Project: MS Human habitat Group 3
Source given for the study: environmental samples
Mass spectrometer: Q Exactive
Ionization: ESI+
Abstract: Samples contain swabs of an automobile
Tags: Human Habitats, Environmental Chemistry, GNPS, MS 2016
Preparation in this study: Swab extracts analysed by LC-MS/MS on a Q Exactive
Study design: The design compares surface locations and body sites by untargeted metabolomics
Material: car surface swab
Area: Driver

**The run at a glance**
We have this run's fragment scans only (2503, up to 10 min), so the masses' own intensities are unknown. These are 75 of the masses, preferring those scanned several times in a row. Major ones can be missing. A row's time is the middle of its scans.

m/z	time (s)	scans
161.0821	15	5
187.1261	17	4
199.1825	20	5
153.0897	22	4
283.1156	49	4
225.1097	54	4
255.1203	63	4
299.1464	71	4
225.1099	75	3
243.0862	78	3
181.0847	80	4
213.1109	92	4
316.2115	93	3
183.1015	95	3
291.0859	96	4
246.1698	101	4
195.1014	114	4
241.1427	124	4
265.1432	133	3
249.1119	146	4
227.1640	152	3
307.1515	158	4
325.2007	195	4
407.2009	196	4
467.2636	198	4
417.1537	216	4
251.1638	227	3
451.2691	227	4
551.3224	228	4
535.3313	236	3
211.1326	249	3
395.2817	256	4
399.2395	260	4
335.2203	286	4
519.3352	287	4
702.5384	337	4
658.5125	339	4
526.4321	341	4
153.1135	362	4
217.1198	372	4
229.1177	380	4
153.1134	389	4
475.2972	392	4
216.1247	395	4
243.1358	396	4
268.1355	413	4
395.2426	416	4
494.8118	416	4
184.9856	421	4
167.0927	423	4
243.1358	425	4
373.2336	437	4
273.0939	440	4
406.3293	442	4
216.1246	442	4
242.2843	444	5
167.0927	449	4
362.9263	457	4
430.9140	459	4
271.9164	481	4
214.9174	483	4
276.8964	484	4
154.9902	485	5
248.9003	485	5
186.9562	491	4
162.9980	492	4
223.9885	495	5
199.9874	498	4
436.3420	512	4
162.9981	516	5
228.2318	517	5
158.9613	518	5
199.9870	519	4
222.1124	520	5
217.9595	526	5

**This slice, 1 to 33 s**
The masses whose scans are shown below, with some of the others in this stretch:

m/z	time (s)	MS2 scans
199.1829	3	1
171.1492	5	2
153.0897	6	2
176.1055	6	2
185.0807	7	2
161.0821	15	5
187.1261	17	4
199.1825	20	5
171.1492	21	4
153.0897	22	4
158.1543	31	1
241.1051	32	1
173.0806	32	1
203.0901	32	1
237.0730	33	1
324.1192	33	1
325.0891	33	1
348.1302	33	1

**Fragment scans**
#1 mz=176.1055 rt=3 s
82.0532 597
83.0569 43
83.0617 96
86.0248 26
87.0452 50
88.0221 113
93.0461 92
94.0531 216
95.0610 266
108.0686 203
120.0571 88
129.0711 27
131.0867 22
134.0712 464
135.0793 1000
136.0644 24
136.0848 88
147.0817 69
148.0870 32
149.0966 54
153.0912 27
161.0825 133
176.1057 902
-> Low-mass fragments fit 161.0825 C8H9N4+, 134.0712 C7H8N3+. No confident formula. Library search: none.

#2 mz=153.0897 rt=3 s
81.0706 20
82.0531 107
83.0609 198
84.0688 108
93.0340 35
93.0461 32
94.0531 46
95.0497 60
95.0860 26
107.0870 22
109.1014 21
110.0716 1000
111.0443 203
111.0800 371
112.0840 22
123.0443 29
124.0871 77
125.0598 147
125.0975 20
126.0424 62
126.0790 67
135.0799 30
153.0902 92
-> Likely formula C9H12O2 ([M+H]+, ion C9H13O2+).

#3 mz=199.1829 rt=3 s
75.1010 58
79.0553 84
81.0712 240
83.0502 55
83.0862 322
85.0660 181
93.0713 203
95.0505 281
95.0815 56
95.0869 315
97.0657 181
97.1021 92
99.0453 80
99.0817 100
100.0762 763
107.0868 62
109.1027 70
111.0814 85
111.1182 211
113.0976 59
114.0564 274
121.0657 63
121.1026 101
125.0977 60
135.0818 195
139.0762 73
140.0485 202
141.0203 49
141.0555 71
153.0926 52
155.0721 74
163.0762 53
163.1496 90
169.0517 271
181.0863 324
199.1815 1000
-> Low-mass fragments fit 100.0762 C5H10NO+, 83.0862 C6H11+. No confident formula. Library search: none.

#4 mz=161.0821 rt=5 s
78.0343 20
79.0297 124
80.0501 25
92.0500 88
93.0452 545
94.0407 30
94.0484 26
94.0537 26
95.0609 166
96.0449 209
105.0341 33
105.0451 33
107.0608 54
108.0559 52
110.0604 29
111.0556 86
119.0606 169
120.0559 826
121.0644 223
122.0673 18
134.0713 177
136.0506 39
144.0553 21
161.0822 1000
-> The ion is C8H9N4+.
Annotated peaks:
  79.0297 = C4H3N2+ (C4H6N2 lost)
  92.0500 = C6H6N+ (C2H3N3 lost)
  93.0452 = C5H5N2+ (C3H4N2 lost)
  95.0609 = C5H7N2+ (C3H2N2 lost)
  105.0451 = C6H5N2+ (C2H4N2 lost)
  107.0608 = C6H7N2+ (C2H2N2 lost)
  108.0559 = C5H6N3+ (C3H3N lost)
  119.0606 = C7H7N2+ (CH2N2 lost)
  120.0559 = C6H6N3+ (C2H3N lost)
  121.0644 = C6H7N3+•
  134.0713 = C7H8N3+ (HCN lost)
  161.0822 = precursor

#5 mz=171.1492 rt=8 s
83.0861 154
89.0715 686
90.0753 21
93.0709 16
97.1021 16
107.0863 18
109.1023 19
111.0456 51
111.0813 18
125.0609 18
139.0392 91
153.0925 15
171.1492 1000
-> Likely formula C9H18N2O ([M+H]+, ion C9H19N2O+).
Annotated peaks:
  83.0861 = C6H11+ (C3H8N2O lost)
  89.0715 = C3H9N2O+ (C6H10 lost)
  171.1492 = precursor
Chance of each structure for C9H18N2O [M+H]+:
  3-Cyclohexyl-1,1-dimethylurea, CN(C)C(=O)NC1CCCCC1 0.25
  1-Cyclohexyl-3-ethylurea, CCNC(=O)NC1CCCCC1 0.05
  other 0.70

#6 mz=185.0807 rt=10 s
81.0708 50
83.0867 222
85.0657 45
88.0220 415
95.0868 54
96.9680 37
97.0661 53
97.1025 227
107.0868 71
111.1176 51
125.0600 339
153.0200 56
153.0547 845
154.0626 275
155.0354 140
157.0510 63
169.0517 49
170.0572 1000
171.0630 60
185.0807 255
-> Likely formula C9H12O4 ([M+H]+, ion C9H13O4+). Likely class: Phenols.
Annotated peaks:
  81.0708 = C6H9+
  85.0657 = C5H9O+
  125.0600 = C7H9O2+ (C2H4O2 lost)
  153.0547 = C8H9O3+ (CH4O lost)
  154.0626 = C8H10O3+•
  170.0572 = C8H10O4+•
  185.0807 = precursor

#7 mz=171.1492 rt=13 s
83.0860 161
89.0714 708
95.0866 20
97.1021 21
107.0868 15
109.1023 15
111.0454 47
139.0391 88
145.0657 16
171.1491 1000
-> Likely formula C9H18N2O ([M+H]+, ion C9H19N2O+).
Annotated peaks:
  83.0860 = C6H11+ (C3H8N2O lost)
  89.0714 = C3H9N2O+ (C6H10 lost)
  171.1491 = precursor
Chance of each structure for C9H18N2O [M+H]+:
  3-Cyclohexyl-1,1-dimethylurea, CN(C)C(=O)NC1CCCCC1 0.25
  1-Cyclohexyl-3-ethylurea, CCNC(=O)NC1CCCCC1 0.05
  other 0.70

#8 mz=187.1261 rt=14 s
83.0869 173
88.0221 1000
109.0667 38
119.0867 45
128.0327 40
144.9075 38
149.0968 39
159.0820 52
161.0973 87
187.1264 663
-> Likely 3-cyclohexyl-1,1-dimethylthiourea, CN(C)C(=S)NC1CCCCC1 (C9H18N2S, [M+H]+). A better scan would help confirm this.
Annotated peaks:
  88.0221 = C3H6NS+ (C6H13N lost)
  187.1264 = precursor
Chance of each structure for C9H18N2S [M+H]+:
  3-cyclohexyl-1,1-dimethylthiourea, CN(C)C(=S)NC1CCCCC1 0.73
  other 0.27

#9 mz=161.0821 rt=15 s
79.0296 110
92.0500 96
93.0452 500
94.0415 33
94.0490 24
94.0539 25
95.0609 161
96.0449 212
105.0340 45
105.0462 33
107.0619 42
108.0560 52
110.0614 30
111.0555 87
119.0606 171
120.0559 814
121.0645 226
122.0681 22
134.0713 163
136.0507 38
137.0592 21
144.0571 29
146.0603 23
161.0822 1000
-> The ion is C8H9N4+.
Annotated peaks:
  79.0296 = C4H3N2+ (C4H6N2 lost)
  92.0500 = C6H6N+ (C2H3N3 lost)
  93.0452 = C5H5N2+ (C3H4N2 lost)
  95.0609 = C5H7N2+ (C3H2N2 lost)
  108.0560 = C5H6N3+ (C3H3N lost)
  119.0606 = C7H7N2+ (CH2N2 lost)
  120.0559 = C6H6N3+ (C2H3N lost)
  121.0645 = C6H7N3+•
  134.0713 = C7H8N3+ (HCN lost)
  161.0822 = precursor

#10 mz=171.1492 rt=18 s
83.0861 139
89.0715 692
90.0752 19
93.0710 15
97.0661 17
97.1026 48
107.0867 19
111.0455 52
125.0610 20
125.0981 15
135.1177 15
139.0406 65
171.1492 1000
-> Likely formula C9H18N2O ([M+H]+, ion C9H19N2O+).
Annotated peaks:
  83.0861 = C6H11+ (C3H8N2O lost)
  89.0715 = C3H9N2O+ (C6H10 lost)
  171.1492 = precursor
Chance of each structure for C9H18N2O [M+H]+:
  3-Cyclohexyl-1,1-dimethylurea, CN(C)C(=O)NC1CCCCC1 0.25
  1-Cyclohexyl-3-ethylurea, CCNC(=O)NC1CCCCC1 0.05
  other 0.70

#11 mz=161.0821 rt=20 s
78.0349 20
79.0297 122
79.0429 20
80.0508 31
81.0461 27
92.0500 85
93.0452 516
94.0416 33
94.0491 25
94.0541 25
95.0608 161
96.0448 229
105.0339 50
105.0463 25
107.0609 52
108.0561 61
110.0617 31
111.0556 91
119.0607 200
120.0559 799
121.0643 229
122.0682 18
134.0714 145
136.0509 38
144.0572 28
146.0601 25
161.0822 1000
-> The ion is C8H9N4+.
Annotated peaks:
  79.0297 = C4H3N2+ (C4H6N2 lost)
  92.0500 = C6H6N+ (C2H3N3 lost)
  93.0452 = C5H5N2+ (C3H4N2 lost)
  95.0608 = C5H7N2+ (C3H2N2 lost)
  107.0609 = C6H7N2+ (C2H2N2 lost)
  108.0561 = C5H6N3+ (C3H3N lost)
  119.0607 = C7H7N2+ (CH2N2 lost)
  120.0559 = C6H6N3+ (C2H3N lost)
  121.0643 = C6H7N3+•
  134.0714 = C7H8N3+ (HCN lost)
  161.0822 = precursor

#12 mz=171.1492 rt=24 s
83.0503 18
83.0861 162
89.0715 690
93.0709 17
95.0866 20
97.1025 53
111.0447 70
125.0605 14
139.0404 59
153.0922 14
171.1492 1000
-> Likely formula C9H18N2O ([M+H]+, ion C9H19N2O+).
Annotated peaks:
  83.0861 = C6H11+ (C3H8N2O lost)
  89.0715 = C3H9N2O+ (C6H10 lost)
  171.1492 = precursor
Chance of each structure for C9H18N2O [M+H]+:
  3-Cyclohexyl-1,1-dimethylurea, CN(C)C(=O)NC1CCCCC1 0.25
  1-Cyclohexyl-3-ethylurea, CCNC(=O)NC1CCCCC1 0.05
  other 0.70

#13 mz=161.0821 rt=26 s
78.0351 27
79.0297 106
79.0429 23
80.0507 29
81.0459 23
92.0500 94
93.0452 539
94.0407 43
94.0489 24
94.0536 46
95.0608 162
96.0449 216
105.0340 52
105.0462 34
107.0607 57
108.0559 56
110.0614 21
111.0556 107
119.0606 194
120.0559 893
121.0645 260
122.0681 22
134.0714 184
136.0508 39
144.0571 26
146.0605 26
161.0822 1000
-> The ion is C8H9N4+.
Annotated peaks:
  79.0297 = C4H3N2+ (C4H6N2 lost)
  92.0500 = C6H6N+ (C2H3N3 lost)
  93.0452 = C5H5N2+ (C3H4N2 lost)
  94.0407 = C4H4N3+ (C4H5N lost)
  95.0608 = C5H7N2+ (C3H2N2 lost)
  107.0607 = C6H7N2+ (C2H2N2 lost)
  108.0559 = C5H6N3+ (C3H3N lost)
  119.0606 = C7H7N2+ (CH2N2 lost)
  120.0559 = C6H6N3+ (C2H3N lost)
  121.0645 = C6H7N3+•
  134.0714 = C7H8N3+ (HCN lost)
  161.0822 = precursor

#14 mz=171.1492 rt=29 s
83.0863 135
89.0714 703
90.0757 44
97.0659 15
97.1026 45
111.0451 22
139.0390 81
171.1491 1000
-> Likely formula C9H18N2O ([M+H]+, ion C9H19N2O+).
Annotated peaks:
  83.0863 = C6H11+ (C3H8N2O lost)
  89.0714 = C3H9N2O+ (C6H10 lost)
  171.1491 = precursor
Chance of each structure for C9H18N2O [M+H]+:
  3-Cyclohexyl-1,1-dimethylurea, CN(C)C(=O)NC1CCCCC1 0.25
  1-Cyclohexyl-3-ethylurea, CCNC(=O)NC1CCCCC1 0.05
  other 0.70

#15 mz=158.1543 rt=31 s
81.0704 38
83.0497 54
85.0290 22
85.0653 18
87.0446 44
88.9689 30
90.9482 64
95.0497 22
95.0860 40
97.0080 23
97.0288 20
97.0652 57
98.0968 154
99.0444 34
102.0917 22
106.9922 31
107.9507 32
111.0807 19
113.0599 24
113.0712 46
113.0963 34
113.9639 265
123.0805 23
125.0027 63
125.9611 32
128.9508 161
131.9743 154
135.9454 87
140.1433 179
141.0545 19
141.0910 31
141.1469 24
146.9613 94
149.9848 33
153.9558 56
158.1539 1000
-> Ion formula probably C9H20NO+. A better scan would help confirm this.

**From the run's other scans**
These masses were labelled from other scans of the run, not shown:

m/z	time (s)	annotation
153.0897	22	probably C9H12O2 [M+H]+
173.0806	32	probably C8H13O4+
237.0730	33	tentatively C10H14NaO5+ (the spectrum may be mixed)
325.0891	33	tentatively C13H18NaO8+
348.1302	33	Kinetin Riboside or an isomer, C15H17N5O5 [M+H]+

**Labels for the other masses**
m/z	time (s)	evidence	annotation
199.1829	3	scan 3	unknown
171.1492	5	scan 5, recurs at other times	probably C9H18N2O [M+H]+ (perhaps background, or a peak's tail)
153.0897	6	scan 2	probably C9H12O2 [M+H]+
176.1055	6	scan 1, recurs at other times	unknown (perhaps background, or a peak's tail)
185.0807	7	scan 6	probably C9H12O4 [M+H]+
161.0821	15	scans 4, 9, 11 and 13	C8H9N4+
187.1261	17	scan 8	likely 3-cyclohexyl-1,1-dimethylthiourea, C9H18N2S [M+H]+
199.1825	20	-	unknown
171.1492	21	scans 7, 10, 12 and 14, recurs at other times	probably C9H18N2O [M+H]+ (perhaps background, or a peak's tail)
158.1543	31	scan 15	tentatively C9H20NO+
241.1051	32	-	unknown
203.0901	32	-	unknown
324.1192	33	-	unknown